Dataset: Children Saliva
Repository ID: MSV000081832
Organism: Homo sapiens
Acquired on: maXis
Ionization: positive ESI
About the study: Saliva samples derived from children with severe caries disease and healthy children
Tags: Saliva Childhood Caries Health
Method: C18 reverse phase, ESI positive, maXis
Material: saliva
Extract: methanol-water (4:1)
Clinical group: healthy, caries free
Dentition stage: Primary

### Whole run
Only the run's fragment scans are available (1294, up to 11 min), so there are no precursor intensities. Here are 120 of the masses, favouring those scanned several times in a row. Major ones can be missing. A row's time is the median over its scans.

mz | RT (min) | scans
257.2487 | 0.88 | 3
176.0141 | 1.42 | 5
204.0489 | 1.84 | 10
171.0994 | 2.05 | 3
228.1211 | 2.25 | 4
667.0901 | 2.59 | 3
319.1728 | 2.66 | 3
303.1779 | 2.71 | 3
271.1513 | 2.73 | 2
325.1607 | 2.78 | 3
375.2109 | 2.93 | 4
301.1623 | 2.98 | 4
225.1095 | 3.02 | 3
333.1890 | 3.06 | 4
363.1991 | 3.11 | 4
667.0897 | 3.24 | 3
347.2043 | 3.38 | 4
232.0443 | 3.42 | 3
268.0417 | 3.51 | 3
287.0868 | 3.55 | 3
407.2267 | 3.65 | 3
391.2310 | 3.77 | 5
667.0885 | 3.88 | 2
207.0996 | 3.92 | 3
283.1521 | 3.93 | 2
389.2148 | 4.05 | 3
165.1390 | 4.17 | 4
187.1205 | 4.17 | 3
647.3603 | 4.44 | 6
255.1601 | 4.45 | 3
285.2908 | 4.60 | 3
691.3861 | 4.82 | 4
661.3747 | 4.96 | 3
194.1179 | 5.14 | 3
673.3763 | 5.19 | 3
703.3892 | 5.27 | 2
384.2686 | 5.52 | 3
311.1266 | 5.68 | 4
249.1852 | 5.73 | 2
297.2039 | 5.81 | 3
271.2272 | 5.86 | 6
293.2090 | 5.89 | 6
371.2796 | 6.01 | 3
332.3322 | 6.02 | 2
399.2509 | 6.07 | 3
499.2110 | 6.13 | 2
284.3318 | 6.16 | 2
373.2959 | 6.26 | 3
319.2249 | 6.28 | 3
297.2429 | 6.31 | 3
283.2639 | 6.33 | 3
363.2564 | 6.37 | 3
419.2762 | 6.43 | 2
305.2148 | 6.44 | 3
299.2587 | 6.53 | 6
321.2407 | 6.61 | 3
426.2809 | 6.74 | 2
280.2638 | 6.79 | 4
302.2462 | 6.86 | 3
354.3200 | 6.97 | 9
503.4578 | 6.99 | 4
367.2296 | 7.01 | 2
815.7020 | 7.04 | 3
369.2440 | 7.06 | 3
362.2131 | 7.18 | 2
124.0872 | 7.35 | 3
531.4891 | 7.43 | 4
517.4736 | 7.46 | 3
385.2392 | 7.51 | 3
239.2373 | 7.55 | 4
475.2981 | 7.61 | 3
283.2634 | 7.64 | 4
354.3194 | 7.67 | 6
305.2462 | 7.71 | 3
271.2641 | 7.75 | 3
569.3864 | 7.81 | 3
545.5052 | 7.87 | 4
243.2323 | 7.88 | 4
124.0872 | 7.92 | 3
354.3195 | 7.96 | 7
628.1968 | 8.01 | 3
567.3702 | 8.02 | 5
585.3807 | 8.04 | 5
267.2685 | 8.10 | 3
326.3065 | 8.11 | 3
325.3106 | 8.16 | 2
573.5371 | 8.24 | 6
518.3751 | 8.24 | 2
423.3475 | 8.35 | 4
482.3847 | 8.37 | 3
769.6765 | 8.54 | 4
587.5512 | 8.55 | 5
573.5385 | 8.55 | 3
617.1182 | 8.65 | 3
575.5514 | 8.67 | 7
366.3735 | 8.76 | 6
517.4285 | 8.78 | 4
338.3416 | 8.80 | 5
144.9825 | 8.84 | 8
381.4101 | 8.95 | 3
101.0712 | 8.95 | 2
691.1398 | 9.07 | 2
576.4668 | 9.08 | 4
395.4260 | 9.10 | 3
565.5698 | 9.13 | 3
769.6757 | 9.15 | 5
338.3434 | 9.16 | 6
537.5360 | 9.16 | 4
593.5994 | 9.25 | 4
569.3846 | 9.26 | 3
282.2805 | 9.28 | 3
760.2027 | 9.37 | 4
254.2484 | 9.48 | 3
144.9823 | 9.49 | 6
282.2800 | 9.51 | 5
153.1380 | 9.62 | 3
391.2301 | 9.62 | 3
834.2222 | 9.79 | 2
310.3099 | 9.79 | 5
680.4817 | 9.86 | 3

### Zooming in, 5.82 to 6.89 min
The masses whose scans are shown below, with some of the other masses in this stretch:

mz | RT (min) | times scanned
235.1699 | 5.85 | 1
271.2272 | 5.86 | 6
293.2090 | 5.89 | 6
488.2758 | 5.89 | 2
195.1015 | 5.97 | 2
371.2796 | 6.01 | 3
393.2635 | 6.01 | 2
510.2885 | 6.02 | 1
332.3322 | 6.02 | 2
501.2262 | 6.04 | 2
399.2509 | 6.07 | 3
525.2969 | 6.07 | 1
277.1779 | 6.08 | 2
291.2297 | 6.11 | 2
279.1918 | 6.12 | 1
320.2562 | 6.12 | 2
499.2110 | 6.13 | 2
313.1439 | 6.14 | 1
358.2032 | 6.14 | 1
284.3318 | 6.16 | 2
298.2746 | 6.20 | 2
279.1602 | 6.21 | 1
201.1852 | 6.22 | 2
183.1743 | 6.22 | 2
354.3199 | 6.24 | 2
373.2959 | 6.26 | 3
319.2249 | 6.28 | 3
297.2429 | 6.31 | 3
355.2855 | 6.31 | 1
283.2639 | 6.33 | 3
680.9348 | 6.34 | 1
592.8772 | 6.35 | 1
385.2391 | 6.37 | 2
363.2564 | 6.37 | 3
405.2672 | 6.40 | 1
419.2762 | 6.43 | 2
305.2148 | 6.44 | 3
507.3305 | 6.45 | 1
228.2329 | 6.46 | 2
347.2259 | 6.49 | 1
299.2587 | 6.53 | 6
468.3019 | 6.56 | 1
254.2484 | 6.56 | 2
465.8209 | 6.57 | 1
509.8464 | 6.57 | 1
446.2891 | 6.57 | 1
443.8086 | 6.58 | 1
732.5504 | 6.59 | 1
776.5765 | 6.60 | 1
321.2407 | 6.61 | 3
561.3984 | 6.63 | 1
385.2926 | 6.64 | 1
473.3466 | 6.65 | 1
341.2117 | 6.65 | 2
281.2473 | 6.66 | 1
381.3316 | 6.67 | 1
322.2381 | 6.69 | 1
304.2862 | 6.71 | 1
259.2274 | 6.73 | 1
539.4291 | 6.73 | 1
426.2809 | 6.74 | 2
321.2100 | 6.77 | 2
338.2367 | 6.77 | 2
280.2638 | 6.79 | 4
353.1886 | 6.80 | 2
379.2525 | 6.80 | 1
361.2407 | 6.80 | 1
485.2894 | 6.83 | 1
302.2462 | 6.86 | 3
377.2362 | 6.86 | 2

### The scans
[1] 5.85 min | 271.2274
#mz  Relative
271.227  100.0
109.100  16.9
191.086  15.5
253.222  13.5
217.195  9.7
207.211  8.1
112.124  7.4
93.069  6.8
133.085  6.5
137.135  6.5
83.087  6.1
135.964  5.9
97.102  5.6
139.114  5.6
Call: Mass differences fit 3 H2O to 217.195, CH2O2 + H2O to 207.211. Best ion formula, uncertain: C16H31O3+.

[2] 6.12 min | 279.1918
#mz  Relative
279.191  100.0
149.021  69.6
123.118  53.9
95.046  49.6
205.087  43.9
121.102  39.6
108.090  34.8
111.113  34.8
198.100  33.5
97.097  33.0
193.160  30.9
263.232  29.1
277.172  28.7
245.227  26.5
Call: Not annotated.

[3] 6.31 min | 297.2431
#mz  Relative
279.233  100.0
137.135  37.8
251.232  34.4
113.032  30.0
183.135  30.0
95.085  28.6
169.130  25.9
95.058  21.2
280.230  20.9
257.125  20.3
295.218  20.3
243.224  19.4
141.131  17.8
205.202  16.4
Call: Mass differences fit H2O to 279.233. Ion C18H33O3+, likely [M+H]+ of C18H32O3; structure open. Much of the strong signal is not assigned to this ion.

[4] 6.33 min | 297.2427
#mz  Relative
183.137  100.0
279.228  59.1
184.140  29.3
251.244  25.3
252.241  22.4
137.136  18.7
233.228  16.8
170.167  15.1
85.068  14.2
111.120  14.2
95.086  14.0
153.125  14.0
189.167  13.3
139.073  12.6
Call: Ion C18H33O3+, likely [M+H]+ of C18H32O3; structure open. Much of the strong signal is not assigned to this ion.

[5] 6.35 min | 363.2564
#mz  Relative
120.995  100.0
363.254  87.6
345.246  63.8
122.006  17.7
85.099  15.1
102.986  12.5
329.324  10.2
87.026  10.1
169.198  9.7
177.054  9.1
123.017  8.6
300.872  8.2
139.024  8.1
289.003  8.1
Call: Mass differences fit H2O to 345.246. Best ion formula, uncertain: C19H39O4S+. Estimated probability 0.57.
Possible structures for C19H38O4S [M+H]+ (probability): 2,3-dihydroxypropyl 2-tetradecylsulfanylacetate, CCCCCCCCCCCCCCSCC(=O)OCC(O)CO (13%); 3-hexadecylsulfonylpropanoic acid, CCCCCCCCCCCCCCCCS(=O)(=O)CCC(=O)O (11%); 1,3-dihydroxypropan-2-yl 2-tetradecylsulfanylacetate, CCCCCCCCCCCCCCSCC(=O)OC(CO)CO (4%); none of these (72%)

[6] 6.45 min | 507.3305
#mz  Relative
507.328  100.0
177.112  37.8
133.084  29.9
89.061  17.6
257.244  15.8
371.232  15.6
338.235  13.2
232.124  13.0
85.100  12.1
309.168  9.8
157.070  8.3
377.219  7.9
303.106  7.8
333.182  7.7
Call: Low-mass fragments fit 89.061 C4H9O2+. Commonly read as 89.061 (polyethylene glycol unit), though other structures fit.

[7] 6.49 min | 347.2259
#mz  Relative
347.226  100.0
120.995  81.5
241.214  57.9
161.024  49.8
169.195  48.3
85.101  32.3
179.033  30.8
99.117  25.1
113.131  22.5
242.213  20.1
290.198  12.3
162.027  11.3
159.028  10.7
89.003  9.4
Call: Best ion formula, uncertain: C18H35O4S+. This scan alone may not settle the call. Estimated probability 0.76.
Possible structures for C18H34O4S [M+H]+ (probability): CCC(CC)COC(=O)CCSCCC(=O)OCC(CC)CC (8%); 3-[3-(10-methylundecoxy)-3-oxopropyl]sulfanylpropanoic acid, CC(C)CCCCCCCCCOC(=O)CCSCCC(=O)O (8%); hexyl 3-(3-hexoxy-3-oxopropyl)sulfanylpropanoate, CCCCCCOC(=O)CCSCCC(=O)OCCCCCC (7%); 3-(3-dodecoxy-3-oxopropyl)sulfanylpropanoic acid, CCCCCCCCCCCCOC(=O)CCSCCC(=O)O (3%); none of these (74%)

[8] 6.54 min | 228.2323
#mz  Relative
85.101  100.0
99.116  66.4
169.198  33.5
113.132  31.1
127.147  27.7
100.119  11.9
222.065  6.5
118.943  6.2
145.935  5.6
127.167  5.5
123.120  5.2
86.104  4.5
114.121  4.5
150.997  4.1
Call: Best ion formula, uncertain: C14H30NO+. This scan alone may not settle the call. Estimated probability 0.83.

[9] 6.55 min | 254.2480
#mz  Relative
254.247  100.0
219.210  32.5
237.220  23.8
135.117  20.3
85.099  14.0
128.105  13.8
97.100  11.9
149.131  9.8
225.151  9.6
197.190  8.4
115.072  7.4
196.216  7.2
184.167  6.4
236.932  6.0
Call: Composition C16H32NO+; not identified further. Estimated probability 0.96.

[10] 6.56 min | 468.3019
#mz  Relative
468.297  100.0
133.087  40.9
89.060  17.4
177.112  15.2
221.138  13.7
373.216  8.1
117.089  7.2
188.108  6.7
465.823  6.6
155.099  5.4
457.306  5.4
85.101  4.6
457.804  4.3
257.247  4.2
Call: Low-mass fragments fit 133.087 C6H13O3+, 89.060 C4H9O2+, 85.101 C6H13+. Commonly read as 133.087 (polyethylene glycol unit), 89.060 (polyethylene glycol unit), though other structures fit.

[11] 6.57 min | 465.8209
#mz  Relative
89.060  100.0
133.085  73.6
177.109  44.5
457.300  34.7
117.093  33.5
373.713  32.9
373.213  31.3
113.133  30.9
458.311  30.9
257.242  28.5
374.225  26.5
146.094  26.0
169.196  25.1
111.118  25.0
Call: Low-mass fragments fit 169.196 C12H25+, 113.133 C8H17+, 89.060 C4H9O2+. Commonly read as 89.060 (polyethylene glycol unit), though other structures fit.

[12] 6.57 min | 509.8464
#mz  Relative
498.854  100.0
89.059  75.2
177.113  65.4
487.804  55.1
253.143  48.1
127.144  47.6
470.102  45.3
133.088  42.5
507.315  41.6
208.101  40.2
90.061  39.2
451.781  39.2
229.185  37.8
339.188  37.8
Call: Low-mass fragments fit 89.059 C4H9O2+. Commonly read as 89.059 (polyethylene glycol unit), though other structures fit.

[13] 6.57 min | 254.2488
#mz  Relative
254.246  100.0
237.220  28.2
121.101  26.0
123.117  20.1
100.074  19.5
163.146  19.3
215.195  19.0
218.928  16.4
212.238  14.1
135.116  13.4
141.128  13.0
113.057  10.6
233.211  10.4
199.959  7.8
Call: Mass differences fit C2H2O to 212.238. Best ion formula, uncertain: C16H32NO+. Estimated probability 0.88.

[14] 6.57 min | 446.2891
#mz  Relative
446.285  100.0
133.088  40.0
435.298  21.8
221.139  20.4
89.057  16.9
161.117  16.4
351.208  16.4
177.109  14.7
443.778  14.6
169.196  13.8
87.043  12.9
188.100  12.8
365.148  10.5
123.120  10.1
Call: Low-mass fragments fit 169.196 C12H25+, 87.043 C4H7O2+.

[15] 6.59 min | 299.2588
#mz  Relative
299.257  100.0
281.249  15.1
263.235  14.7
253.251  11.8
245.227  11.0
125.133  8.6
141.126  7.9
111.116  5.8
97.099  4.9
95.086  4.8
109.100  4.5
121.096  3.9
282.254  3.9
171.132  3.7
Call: Mass differences fit H2O to 281.249, CH2O2 to 253.251, 3 H2O to 245.227. Composition C18H35O3+; not identified further.

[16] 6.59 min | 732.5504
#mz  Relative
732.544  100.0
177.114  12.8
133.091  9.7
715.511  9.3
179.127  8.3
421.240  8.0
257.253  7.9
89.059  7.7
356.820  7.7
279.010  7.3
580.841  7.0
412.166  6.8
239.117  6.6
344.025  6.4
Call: Best ion formula, uncertain: C36H78NO13+.

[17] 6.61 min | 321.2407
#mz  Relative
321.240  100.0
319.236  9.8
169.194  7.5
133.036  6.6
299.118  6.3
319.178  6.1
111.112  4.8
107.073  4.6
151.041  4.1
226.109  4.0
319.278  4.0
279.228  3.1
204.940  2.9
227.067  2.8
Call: Mass differences fit C2H2O to 279.228. Best ion formula, uncertain: C20H33O3+. This scan alone may not settle the call.

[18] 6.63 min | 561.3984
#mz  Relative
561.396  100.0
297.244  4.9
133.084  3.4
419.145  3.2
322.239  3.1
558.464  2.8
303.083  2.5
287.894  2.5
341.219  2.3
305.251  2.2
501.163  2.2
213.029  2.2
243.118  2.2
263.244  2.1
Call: Best ion formula, uncertain: C28H58NaO9+. Another ion of the same compound would help confirm this.

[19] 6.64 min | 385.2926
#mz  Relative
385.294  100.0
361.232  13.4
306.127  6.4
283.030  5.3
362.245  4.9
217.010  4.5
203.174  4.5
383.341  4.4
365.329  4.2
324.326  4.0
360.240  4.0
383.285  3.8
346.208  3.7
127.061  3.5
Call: Not annotated.

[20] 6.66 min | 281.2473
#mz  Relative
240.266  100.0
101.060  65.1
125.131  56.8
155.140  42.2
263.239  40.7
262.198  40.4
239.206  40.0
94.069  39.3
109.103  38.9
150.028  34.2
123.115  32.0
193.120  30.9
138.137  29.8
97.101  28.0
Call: Composition C18H33O2+; not identified further.

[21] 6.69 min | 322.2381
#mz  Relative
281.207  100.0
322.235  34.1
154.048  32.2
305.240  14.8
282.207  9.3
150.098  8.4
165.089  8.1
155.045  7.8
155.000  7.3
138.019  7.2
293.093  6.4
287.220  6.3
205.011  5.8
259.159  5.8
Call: Best ion formula, uncertain: C19H32NO3+. Another ion of the same compound would help confirm this.

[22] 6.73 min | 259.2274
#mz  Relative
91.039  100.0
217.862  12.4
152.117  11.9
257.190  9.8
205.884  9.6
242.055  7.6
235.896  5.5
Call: Ion C15H31O3+, likely [M+H]+ of C15H30O3; structure open. Estimated probability 0.84.

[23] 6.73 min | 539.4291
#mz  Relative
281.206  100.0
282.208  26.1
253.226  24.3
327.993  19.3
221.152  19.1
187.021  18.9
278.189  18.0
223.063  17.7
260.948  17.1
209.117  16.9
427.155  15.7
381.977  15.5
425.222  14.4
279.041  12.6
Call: Appears at about the same time as scan 22, and the two masses fit one molecule, C15H30O3, as [M+H]+ there and [2M+Na]+ here. That would make the ion C30H60NaO6+.

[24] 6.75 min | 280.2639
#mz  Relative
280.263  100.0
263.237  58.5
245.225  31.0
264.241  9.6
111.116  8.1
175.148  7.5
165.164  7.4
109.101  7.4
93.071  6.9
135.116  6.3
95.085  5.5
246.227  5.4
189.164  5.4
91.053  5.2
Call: Composition C18H34NO+; not identified further. Estimated probability 0.99.

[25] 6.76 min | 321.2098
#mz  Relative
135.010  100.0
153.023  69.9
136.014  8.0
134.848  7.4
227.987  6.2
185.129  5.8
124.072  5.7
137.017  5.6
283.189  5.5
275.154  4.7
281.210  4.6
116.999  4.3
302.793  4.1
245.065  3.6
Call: Best ion formula, uncertain: C16H33O4S+. Another ion of the same compound would help confirm this.

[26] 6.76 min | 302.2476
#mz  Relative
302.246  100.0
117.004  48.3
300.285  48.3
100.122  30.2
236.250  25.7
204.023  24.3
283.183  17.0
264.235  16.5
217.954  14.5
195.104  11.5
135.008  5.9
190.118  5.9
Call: Composition C18H33NNaO+; not identified further. Another ion of the same compound would help confirm this. Much of the strong signal is not assigned to this ion.

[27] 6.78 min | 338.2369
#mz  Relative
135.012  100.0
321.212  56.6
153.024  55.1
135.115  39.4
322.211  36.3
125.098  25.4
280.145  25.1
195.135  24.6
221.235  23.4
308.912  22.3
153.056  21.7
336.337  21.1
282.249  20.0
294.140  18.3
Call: Best ion formula, uncertain: C16H36NO4S+. This scan alone may not settle the call.

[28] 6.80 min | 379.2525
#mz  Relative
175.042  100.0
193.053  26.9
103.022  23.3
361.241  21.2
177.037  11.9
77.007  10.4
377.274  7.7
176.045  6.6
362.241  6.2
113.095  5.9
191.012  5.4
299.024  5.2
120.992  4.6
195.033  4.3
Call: Mass differences fit H2O to 361.241. Candidate ion formulas, none certain: C19H39O5S+ 0.26; C20H35N4OS+ 0.08.

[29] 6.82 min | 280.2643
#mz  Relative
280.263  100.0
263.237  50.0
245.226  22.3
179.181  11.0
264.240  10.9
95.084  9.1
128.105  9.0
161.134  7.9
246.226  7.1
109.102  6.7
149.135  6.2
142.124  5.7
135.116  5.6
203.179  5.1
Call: Composition C18H34NO+; not identified further. Estimated probability 0.97.

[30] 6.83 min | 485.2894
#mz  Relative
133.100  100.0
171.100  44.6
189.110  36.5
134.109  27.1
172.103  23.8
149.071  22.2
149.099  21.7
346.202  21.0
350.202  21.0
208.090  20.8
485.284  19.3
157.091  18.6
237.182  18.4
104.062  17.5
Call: Best ion formula, uncertain: C29H41O6+. This scan alone may not settle the call. Much of the strong signal is not assigned to this ion.

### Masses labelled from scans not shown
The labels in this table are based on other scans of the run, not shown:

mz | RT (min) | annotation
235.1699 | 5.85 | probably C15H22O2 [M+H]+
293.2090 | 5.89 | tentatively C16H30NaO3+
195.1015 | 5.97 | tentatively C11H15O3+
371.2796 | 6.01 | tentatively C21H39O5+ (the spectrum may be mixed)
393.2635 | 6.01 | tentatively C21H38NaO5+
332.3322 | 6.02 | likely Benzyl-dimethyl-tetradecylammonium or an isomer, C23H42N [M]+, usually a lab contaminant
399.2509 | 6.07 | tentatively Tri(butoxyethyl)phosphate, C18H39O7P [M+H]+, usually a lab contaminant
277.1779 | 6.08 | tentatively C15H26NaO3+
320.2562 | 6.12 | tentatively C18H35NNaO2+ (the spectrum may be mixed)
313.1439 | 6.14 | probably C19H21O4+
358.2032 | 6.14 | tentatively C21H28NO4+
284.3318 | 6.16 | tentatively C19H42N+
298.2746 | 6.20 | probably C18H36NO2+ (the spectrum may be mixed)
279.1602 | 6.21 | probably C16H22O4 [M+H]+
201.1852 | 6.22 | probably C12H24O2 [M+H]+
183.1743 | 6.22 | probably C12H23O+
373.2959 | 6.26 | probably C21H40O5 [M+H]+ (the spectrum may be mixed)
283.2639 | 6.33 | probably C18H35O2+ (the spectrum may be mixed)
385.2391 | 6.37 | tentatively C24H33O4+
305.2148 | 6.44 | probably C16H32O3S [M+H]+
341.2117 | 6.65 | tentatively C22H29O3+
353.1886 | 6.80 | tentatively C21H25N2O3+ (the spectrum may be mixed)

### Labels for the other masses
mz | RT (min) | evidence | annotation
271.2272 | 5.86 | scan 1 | tentatively C16H31O3+
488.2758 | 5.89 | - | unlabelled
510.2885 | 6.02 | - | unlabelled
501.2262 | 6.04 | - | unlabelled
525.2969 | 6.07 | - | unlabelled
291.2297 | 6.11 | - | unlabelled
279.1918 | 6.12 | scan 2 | unlabelled
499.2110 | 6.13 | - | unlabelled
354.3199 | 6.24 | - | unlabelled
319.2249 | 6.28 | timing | probably [M+Na]+ of the molecule that gives 297.2429 (C18H32O3)
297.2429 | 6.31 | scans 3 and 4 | probably C18H32O3 [M+H]+ (the spectrum may be mixed)
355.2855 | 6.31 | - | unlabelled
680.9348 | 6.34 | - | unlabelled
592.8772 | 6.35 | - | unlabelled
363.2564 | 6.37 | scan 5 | tentatively C19H39O4S+
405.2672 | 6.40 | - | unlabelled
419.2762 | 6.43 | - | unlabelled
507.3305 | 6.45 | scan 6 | unlabelled
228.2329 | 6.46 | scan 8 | tentatively C14H30NO+
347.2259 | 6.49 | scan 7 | tentatively C18H35O4S+
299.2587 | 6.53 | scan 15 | probably C18H35O3+
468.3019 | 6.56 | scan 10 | unlabelled
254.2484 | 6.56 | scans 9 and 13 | C16H32NO+
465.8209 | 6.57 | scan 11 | unlabelled
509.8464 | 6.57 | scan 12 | unlabelled
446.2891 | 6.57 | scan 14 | unlabelled
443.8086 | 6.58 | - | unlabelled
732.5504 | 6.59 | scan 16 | tentatively C36H78NO13+
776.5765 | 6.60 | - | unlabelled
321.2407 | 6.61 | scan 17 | tentatively C20H33O3+
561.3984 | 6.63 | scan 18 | tentatively C28H58NaO9+
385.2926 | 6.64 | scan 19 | unlabelled
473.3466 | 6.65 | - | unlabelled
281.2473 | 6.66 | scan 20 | probably C18H33O2+
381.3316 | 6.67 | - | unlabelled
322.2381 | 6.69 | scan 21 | tentatively C19H32NO3+
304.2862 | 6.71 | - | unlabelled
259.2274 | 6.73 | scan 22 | probably C15H30O3 [M+H]+
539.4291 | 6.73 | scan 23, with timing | probably [2M+Na]+ of the molecule that gives 259.2274 (C15H30O3)
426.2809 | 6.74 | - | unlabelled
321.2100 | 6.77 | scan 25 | tentatively C16H33O4S+
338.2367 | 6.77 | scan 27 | tentatively C16H36NO4S+
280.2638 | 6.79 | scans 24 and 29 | C18H34NO+
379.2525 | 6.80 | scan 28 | unlabelled
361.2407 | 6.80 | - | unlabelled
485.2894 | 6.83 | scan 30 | tentatively C29H41O6+ (the spectrum may be mixed)
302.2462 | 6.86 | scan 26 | probably C18H33NNaO+ (the spectrum may be mixed)
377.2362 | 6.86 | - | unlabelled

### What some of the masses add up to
- At 6.31 min, 2 masses probably come from one molecule, C18H32O3: 297.2429 [M+H]+ and 319.2249 [M+Na]+.
- At 6.73 min, 2 masses probably come from one molecule, C15H30O3: 259.2274 [M+H]+ and 539.4291 [2M+Na]+.